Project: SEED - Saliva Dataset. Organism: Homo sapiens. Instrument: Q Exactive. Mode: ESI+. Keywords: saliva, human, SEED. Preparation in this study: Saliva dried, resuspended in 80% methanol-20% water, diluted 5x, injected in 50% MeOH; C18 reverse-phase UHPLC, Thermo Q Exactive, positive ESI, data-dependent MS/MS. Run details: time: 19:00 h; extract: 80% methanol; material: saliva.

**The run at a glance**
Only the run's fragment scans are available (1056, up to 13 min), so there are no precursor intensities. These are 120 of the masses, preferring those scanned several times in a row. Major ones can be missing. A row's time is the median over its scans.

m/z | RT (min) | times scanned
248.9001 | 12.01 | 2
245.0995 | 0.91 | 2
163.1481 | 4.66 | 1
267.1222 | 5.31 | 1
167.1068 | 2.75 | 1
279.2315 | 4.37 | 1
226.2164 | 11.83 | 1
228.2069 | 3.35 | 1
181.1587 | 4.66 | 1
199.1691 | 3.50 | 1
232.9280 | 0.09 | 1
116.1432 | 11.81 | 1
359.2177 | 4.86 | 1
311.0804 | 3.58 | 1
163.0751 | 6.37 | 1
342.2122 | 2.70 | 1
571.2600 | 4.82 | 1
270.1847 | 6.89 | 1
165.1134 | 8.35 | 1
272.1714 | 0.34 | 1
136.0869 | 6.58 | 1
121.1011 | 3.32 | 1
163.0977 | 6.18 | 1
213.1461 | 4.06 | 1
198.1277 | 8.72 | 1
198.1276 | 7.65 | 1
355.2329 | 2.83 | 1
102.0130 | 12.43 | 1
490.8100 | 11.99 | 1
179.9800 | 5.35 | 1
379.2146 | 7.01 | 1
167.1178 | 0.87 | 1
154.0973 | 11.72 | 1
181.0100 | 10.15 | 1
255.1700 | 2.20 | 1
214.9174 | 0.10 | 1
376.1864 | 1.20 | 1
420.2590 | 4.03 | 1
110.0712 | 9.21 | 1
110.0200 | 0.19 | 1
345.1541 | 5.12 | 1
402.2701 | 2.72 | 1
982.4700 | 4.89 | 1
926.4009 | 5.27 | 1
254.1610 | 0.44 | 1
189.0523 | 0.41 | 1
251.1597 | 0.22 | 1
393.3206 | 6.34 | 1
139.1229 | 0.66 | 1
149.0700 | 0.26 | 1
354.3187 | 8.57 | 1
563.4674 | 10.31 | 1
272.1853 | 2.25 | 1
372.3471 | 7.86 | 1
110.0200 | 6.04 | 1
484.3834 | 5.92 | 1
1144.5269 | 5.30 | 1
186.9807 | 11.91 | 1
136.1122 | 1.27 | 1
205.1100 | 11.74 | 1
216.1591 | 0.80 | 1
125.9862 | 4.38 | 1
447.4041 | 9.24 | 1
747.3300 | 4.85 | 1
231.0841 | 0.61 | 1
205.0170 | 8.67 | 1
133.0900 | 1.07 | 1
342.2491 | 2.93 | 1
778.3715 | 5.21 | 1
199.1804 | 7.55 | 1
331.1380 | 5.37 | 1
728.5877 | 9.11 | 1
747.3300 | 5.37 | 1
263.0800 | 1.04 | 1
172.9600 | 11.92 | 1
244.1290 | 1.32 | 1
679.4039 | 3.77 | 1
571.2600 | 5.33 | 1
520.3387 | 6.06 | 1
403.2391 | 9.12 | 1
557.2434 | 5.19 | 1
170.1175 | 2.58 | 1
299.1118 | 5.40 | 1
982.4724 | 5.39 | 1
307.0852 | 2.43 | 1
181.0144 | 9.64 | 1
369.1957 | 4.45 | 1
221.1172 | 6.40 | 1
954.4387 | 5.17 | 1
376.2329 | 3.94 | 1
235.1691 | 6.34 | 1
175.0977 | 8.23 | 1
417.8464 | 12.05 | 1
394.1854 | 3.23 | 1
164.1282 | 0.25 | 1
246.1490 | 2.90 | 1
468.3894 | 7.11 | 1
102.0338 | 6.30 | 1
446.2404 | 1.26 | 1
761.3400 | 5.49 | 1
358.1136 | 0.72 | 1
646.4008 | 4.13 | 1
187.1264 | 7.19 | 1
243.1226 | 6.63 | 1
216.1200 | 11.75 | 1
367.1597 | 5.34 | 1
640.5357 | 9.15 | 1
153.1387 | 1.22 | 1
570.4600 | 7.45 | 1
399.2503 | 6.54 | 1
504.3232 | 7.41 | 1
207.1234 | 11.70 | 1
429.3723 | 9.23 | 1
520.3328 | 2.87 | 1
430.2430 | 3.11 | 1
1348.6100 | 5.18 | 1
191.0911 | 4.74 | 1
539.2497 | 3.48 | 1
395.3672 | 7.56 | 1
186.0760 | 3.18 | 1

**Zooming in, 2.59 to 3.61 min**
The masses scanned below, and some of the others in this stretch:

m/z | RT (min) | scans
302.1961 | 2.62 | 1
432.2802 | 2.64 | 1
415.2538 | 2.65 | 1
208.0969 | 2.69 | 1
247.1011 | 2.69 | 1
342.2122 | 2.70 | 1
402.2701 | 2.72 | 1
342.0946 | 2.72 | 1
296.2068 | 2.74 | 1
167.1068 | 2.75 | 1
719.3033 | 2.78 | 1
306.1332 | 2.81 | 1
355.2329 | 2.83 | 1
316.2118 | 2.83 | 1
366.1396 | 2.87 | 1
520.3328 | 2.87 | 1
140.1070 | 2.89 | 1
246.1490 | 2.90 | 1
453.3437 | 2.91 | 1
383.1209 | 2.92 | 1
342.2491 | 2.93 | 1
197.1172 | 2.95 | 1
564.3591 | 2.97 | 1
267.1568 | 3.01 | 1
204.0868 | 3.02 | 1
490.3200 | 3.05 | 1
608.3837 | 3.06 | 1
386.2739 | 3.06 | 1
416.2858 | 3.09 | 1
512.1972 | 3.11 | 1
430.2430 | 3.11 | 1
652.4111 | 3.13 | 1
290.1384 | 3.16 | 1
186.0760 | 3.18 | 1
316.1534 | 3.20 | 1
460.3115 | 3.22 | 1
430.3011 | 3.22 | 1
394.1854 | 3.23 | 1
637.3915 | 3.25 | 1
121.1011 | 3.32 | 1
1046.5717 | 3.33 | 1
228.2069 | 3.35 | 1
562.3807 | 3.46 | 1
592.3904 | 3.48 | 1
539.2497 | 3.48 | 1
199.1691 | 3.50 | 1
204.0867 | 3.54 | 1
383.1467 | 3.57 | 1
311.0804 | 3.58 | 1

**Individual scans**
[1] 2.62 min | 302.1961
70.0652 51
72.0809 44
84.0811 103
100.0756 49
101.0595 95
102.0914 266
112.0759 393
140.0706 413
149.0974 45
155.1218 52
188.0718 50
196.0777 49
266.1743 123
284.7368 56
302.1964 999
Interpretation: The ion is C15H28NO5+. Estimated probability 0.99.
Peak assignments:
- 70.0652: C4H8N+
- 72.0809: C4H10N+
- 84.0811: C5H10N+
- 100.0756: C5H10NO+
- 101.0595: C5H9O2+
- 102.0914: C5H12NO+
- 112.0759: C6H10NO+ (C9H18O4 lost)
- 140.0706: C7H10NO2+ (C8H18O3 lost)
- 266.1743: C15H24NO3+ (2 H2O lost)
- 302.1964: C15H28NO5+ (precursor)

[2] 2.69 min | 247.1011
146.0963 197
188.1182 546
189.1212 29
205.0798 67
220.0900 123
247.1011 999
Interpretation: The ion is C12H15N4S+. Estimated probability 0.94.
Peak assignments:
- 146.0963: C10H12N+ (C2H3N3S lost)
- 188.1182: C11H14N3+ (CHNS lost)
- 205.0798: C11H13N2S+ (CH2N2 lost)
- 220.0900: C11H14N3S+ (HCN lost)
- 247.1011: C12H15N4S+ (precursor)

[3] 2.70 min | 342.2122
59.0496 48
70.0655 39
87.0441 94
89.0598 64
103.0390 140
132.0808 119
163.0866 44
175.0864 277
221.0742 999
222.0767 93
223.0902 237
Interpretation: The ion is C14H32NO8+. A better scan would help confirm this. Some main peaks are unassigned, so the spectrum may be mixed.

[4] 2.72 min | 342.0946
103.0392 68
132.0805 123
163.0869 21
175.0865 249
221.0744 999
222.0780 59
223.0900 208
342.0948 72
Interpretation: Tentative composition C16H17NNaO6+. Another ion of the same compound would help confirm this. Some main peaks are unassigned, so the spectrum may be mixed.

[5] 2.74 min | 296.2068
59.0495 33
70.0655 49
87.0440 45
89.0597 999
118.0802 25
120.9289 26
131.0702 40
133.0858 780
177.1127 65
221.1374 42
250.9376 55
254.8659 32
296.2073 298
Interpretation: The ion is C13H30NO6+. Estimated probability 0.99.
Peak assignments:
- 70.0655: C4H8N+
- 87.0440: C4H7O2+
- 89.0597: C4H9O2+
- 131.0702: C6H11O3+
- 133.0858: C6H13O3+ (C7H17NO3 lost)
- 177.1127: C8H17O4+ (C5H13NO2 lost)
- 221.1374: C10H21O5+ (C3H9NO lost)
- 296.2073: C13H30NO6+ (precursor)

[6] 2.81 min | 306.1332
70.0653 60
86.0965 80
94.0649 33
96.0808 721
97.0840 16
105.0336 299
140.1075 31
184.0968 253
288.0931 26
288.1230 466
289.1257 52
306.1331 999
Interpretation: C16H20NO5+; most likely C16H19NO5 as [M+H]+. No structure assigned. Estimated probability 0.93.
Peak assignments:
- 70.0653: C4H8N+
- 86.0965: C5H12N+
- 94.0649: C6H8N+
- 96.0808: C6H10N+
- 105.0336: C7H5O+
- 140.1075: C8H14NO+ (C8H6O4 lost)
- 184.0968: C9H14NO3+ (C7H6O2 lost)
- 288.1230: C16H18NO4+ (H2O lost)
- 306.1331: C16H20NO5+ (precursor)
Chance of each structure for C16H19NO5 [M+H]+:
- CN1C2CCC1C(OC(=O)c1ccccc1)(C(=O)O)C(O)C2 0.26
- CN1C2CCC1(OC(=O)c1ccccc1)C(C(=O)O)C(O)C2 0.06
- CN1C2CCC1C(C(=O)O)(C(=O)c1ccccc1)C(O)(O)C2 0.05
- CN1C2CCC1C(O)(C(=O)O)C(OC(=O)c1ccccc1)C2 (in silico) 0.03
- other 0.60

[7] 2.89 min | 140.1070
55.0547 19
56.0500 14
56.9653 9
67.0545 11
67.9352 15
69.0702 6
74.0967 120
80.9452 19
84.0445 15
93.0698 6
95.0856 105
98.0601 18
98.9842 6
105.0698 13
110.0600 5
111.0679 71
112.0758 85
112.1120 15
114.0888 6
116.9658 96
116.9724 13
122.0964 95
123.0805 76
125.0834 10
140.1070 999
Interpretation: C8H14NO+; most likely C8H13NO as [M+H]+. No structure assigned. Estimated probability 0.80.
Peak assignments:
- 55.0547: C4H7+ (C4H7NO lost)
- 56.0500: C3H6N+ (C5H8O lost)
- 67.0545: C5H7+ (C3H7NO lost)
- 69.0702: C5H9+ (C3H5NO lost)
- 74.0967: C4H12N+ (C4H2O lost)
- 84.0445: C4H6NO+ (C4H8 lost)
- 93.0698: C7H9+ (CH5NO lost)
- 95.0856: C7H11+ (CH3NO lost)
- 98.0601: C5H8NO+ (C3H6 lost)
- 105.0698: C8H9+ (H2O + NH3 lost)
- 110.0600: C6H8NO+ (C2H6 lost)
- 112.0758: C6H10NO+ (C2H4 lost)
- 112.1120: C7H14N+ (CO lost)
- 122.0964: C8H12N+ (H2O lost)
- 123.0805: C8H11O+ (NH3 lost)
- 140.1070: C8H14NO+ (precursor)

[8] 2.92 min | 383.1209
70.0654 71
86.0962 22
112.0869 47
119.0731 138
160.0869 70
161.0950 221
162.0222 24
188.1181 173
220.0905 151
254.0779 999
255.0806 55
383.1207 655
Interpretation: C18H20N2NaO6+; most likely C18H20N2O6 as [M+Na]+. No structure assigned. Another ion of the same compound would help confirm this. Estimated probability 0.86.
Peak assignments:
- 70.0654: C4H8N+
- 119.0731: C8H9N+•
- 254.0779: C13H13NNaO3+ (C5H7NO3 lost)
- 383.1207: C18H20N2NaO6+ (precursor)

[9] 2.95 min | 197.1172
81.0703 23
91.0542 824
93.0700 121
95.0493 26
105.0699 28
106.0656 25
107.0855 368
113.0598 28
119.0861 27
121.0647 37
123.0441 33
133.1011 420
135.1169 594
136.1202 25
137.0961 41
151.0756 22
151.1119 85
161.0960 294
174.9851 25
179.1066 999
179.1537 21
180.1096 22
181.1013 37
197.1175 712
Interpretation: Putatively Loliolide (C11H16O3, [M+H]+): CC1(C)CC(O)CC2(C)OC(=O)C=C12.
Peak assignments:
- 81.0703: C6H9+ (C5H8O3 lost)
- 91.0542: C7H7+ (C4H10O3 lost)
- 93.0700: C7H9+ (C4H8O3 lost)
- 95.0493: C6H7O+ (C5H10O2 lost)
- 105.0699: C8H9+ (C3H8O3 lost)
- 107.0855: C8H11+ (C3H6O3 lost)
- 113.0598: C6H9O2+ (C5H8O lost)
- 119.0861: C9H11+ (C2H6O3 lost)
- 121.0647: C8H9O+ (C3H8O2 lost)
- 123.0441: C7H7O2+ (C4H10O lost)
- 133.1011: C10H13+ (CH2O2 + H2O lost)
- 135.1169: C10H15+ (CH2O3 lost)
- 137.0961: C9H13O+ (C2H4O2 lost)
- 151.0756: C9H11O2+ (C2H6O lost)
- 151.1119: C10H15O+ (CH2O2 lost)
- 161.0960: C11H13O+ (2 H2O lost)
- 179.1066: C11H15O2+ (H2O lost)
- 197.1175: C11H17O3+ (precursor)

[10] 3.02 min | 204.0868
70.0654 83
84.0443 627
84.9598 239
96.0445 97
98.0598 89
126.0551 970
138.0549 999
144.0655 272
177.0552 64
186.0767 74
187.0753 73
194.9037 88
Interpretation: [M+H-H2O]+ of N-acetylglucosamine (C8H15NO6); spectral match. C1(O)C(O)C(CO)OC(O)C1NC(C)=O Isomers are not excluded.
Peak assignments:
- 84.0443: C4H6NO+ (C4H8O4 lost)
- 96.0445: C5H6NO+ (C3H8O4 lost)
- 98.0598: C5H8NO+ (C3H6O4 lost)
- 126.0551: C6H8NO2+ (C2H6O3 lost)
- 138.0549: C7H8NO2+
- 144.0655: C6H10NO3+ (C2H4O2 lost)
- 186.0767: C8H12NO4+ (H2O lost)

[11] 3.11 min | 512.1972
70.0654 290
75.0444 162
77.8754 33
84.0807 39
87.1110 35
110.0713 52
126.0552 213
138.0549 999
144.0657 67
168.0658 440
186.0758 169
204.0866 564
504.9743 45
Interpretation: Tentatively globo-H, CC(=O)NC1C(O)OC(CO)C(O)C1OC1OC(CO)C(O)C(O)C1OC1OC(C)C(O)C(O)C1O or a related isomer (C20H35NO15, [M+H-H2O]+). Estimated probability 0.52.
Peak assignments:
- 70.0654: C4H8N+
- 75.0444: C3H7O2+
- 126.0552: C6H8NO2+
- 138.0549: C7H8NO2+
- 144.0657: C6H10NO3+
- 168.0658: C8H10NO3+
- 186.0758: C8H12NO4+
- 204.0866: C8H14NO5+
Chance of each structure for C20H35NO15 [M+H-H2O]+:
- globo-H, CC(=O)NC1C(O)OC(CO)C(O)C1OC1OC(CO)C(O)C(O)C1OC1OC(C)C(O)C(O)C1O 0.31
- Glycan Le-X Trisaccharide, CC(=O)NC1C(O)OC(CO)C(OC2OC(CO)C(O)C(O)C2O)C1OC1OC(C)C(O)C(O)C1O 0.08
- Glycan Le-A Trisaccharide, CC(=O)NC1C(O)OC(CO)C(OC2OC(C)C(O)C(O)C2O)C1OC1OC(CO)C(O)C(O)C1O 0.06
- other 0.55

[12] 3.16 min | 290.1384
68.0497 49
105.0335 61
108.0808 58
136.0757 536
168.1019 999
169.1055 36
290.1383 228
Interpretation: [M+H]+ of Norcocaine (C16H19NO4); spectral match. COC(=O)C1C2CCC(CC1OC(=O)c1ccccc1)N2.
Peak assignments:
- 68.0497: C4H6N+
- 105.0335: C7H5O+ benzoyl
- 108.0808: C7H10N+ (C9H10O4 lost)
- 136.0757: C8H10NO+ (C8H10O3 lost)
- 168.1019: C9H14NO2+ (*C1CC2CCC(N2)C1C(=O)OC)
- 290.1383: C16H20NO4+ (precursor)

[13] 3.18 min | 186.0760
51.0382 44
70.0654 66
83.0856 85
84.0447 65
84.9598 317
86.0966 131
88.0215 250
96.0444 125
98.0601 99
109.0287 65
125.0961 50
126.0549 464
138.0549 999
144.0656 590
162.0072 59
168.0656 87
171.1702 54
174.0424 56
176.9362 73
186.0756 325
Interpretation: The ion is C8H12NO4+. Estimated probability 1.00.
Peak assignments:
- 70.0654: C4H8N+ (C4H4O4 lost)
- 83.0856: C6H11+ (C2HNO4 lost)
- 84.0447: C4H6NO+ (C4H6O3 lost)
- 86.0966: C5H12N+ (C3O4 lost)
- 96.0444: C5H6NO+ (C3H6O3 lost)
- 98.0601: C5H8NO+ (C3H4O3 lost)
- 109.0287: C6H5O2+ (C2H7NO2 lost)
- 126.0549: C6H8NO2+ (C2H4O2 lost)
- 138.0549: C7H8NO2+ (CH4O2 lost)
- 144.0656: C6H10NO3+ (C2H2O lost)
- 168.0656: C8H10NO3+ (H2O lost)
- 186.0756: C8H12NO4+ (precursor)

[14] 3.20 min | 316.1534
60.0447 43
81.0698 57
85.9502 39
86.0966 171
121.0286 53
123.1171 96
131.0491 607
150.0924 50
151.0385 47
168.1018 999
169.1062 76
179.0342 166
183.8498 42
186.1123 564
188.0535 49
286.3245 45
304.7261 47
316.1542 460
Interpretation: C18H22NO4+; most likely C18H21NO4 as [M+H]+. No structure assigned. Estimated probability 0.95. Class: Cinnamic acids and derivatives.
Peak assignments:
- 60.0447: C2H6NO+
- 81.0698: C6H9+
- 86.0966: C5H12N+
- 121.0286: C7H5O2+ (C11H17NO2 lost)
- 123.1171: C9H15+ (C9H7NO4 lost)
- 131.0491: C9H7O+ (C9H15NO3 lost)
- 151.0385: C8H7O3+ (C10H15NO lost)
- 168.1018: C9H14NO2+ (C9H8O2 lost)
- 179.0342: C9H7O4+ (C9H15N lost)
- 186.1123: C9H16NO3+ (C9H6O lost)
- 316.1542: C18H22NO4+ (precursor)
Chance of each structure for C18H21NO4 [M+H]+:
- CN1C2CCC1C(C(=O)O)C(OC(=O)C=Cc1ccccc1)C2 0.44
- COC(=O)C1C2CCC(CC1OC(=O)C=Cc1ccccc1)N2 (in silico) 0.03
- other 0.53

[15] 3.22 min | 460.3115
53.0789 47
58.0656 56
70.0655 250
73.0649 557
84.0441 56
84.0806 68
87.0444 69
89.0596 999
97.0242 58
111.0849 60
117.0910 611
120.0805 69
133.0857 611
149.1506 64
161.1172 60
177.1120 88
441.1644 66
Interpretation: The ion is C20H46NO10+. Estimated probability 1.00.
Peak assignments:
- 73.0649: C4H9O+
- 87.0444: C4H7O2+
- 89.0596: C4H9O2+
- 117.0910: C6H13O2+
- 133.0857: C6H13O3+
- 161.1172: C8H17O3+
- 177.1120: C8H17O4+

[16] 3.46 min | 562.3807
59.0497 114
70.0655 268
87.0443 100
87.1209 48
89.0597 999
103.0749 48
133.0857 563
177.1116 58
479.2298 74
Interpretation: The ion is C25H56NO12+. Estimated probability 0.99.
Peak assignments:
- 59.0497: C3H7O+
- 87.0443: C4H7O2+
- 89.0597: C4H9O2+
- 103.0749: C5H11O2+
- 133.0857: C6H13O3+
- 177.1116: C8H17O4+

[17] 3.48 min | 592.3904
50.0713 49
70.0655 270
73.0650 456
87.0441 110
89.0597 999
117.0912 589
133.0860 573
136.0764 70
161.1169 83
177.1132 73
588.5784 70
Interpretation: The ion is C26H58NO13+. Estimated probability 0.99.
Peak assignments:
- 73.0650: C4H9O+
- 87.0441: C4H7O2+
- 89.0597: C4H9O2+
- 117.0912: C6H13O2+
- 133.0860: C6H13O3+
- 161.1169: C8H17O3+

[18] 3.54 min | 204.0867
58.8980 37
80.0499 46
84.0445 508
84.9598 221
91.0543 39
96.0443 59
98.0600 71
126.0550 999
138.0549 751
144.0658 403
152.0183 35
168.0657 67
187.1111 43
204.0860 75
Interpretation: Level 2: N-acetylglucosamine | C8H15NO6 | [M+H-H2O]+ | C1(O)C(CO)OC(O)C(NC(C)=O)C1O.
Peak assignments:
- 84.0445: C4H6NO+ (C4H8O4 lost)
- 96.0443: C5H6NO+ (C3H8O4 lost)
- 98.0600: C5H8NO+ (C3H6O4 lost)
- 126.0550: C6H8NO2+ (C2H6O3 lost)
- 138.0549: C7H8NO2+
- 144.0658: C6H10NO3+ (C2H4O2 lost)
- 168.0657: C8H10NO3+ (2 H2O lost)
- 204.0860: C8H14NO5+ (precursor)

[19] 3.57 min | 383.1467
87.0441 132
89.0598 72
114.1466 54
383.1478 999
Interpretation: Tentative composition C20H24NaO6+. Estimated probability 0.62.
Peak assignments:
- 87.0441: C4H7O2+
- 89.0598: C4H9O2+
- 383.1478: C20H24NaO6+ (precursor)

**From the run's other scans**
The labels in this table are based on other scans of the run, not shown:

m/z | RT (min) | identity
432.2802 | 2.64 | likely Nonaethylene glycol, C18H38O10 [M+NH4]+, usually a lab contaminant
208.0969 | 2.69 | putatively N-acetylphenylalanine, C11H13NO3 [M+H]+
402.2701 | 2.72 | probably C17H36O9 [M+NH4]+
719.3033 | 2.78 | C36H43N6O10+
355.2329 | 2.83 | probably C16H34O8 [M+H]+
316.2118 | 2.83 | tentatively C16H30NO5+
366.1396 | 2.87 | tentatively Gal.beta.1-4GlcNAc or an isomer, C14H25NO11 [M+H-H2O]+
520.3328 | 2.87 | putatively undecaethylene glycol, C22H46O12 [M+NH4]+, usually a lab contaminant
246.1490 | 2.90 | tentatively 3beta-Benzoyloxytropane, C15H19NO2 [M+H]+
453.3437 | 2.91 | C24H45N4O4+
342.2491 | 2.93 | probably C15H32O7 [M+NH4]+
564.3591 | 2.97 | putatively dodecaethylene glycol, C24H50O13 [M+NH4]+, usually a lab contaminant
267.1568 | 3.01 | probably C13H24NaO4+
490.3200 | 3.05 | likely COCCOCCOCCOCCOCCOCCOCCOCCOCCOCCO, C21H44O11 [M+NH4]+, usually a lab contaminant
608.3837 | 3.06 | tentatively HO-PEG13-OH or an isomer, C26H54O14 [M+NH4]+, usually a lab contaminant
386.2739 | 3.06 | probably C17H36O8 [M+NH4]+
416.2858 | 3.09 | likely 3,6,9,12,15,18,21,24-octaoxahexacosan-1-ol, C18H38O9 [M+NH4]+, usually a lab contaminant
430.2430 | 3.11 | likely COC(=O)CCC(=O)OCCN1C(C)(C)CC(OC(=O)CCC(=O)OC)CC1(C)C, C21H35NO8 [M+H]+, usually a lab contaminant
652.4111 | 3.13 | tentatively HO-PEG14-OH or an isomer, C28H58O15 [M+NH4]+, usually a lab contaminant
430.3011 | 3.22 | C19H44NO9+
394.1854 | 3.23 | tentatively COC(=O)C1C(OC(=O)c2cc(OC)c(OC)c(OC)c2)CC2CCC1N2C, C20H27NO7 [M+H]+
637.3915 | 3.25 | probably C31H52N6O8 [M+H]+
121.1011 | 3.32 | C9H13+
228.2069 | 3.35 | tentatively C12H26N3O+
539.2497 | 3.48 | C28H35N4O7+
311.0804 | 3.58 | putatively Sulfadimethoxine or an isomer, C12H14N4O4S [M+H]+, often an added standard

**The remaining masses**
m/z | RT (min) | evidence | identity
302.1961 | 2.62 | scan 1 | C15H28NO5+
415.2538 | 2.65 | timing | probably [M+H]+ of the molecule that gives 432.2802 (likely Nonaethylene glycol), usually a lab contaminant
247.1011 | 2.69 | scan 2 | C12H15N4S+
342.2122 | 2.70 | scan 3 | probably C14H32NO8+ (the spectrum may be mixed)
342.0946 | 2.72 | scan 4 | tentatively C16H17NNaO6+ (the spectrum may be mixed)
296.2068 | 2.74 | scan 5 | C13H30NO6+
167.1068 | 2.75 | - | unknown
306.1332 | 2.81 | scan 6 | probably C16H19NO5 [M+H]+
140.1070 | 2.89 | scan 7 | probably C8H13NO [M+H]+
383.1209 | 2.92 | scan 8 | probably C18H20N2O6 [M+Na]+
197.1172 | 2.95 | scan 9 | putatively Loliolide, C11H16O3 [M+H]+
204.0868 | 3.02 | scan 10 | putatively N-acetylglucosamine, C8H15NO6 [M+H-H2O]+
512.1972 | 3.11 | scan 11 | tentatively globo-H or an isomer, C20H35NO15 [M+H-H2O]+
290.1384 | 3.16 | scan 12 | putatively Norcocaine, C16H19NO4 [M+H]+
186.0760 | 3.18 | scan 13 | C8H12NO4+
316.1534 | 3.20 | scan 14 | probably C18H21NO4 [M+H]+
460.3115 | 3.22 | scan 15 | C20H46NO10+, in a PEG-type series, so probably a contaminant
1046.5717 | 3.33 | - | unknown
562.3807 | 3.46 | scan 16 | C25H56NO12+
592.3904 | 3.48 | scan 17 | C26H58NO13+
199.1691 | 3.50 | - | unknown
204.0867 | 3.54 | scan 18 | putatively N-acetylglucosamine, C8H15NO6 [M+H-H2O]+
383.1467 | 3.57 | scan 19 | tentatively C20H24NaO6+

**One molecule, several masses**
- At 2.64 min, 2 masses probably come from one molecule, likely Nonaethylene glycol (C18H38O10), usually a lab contaminant: 432.2802 [M+NH4]+ and 415.2538 [M+H]+.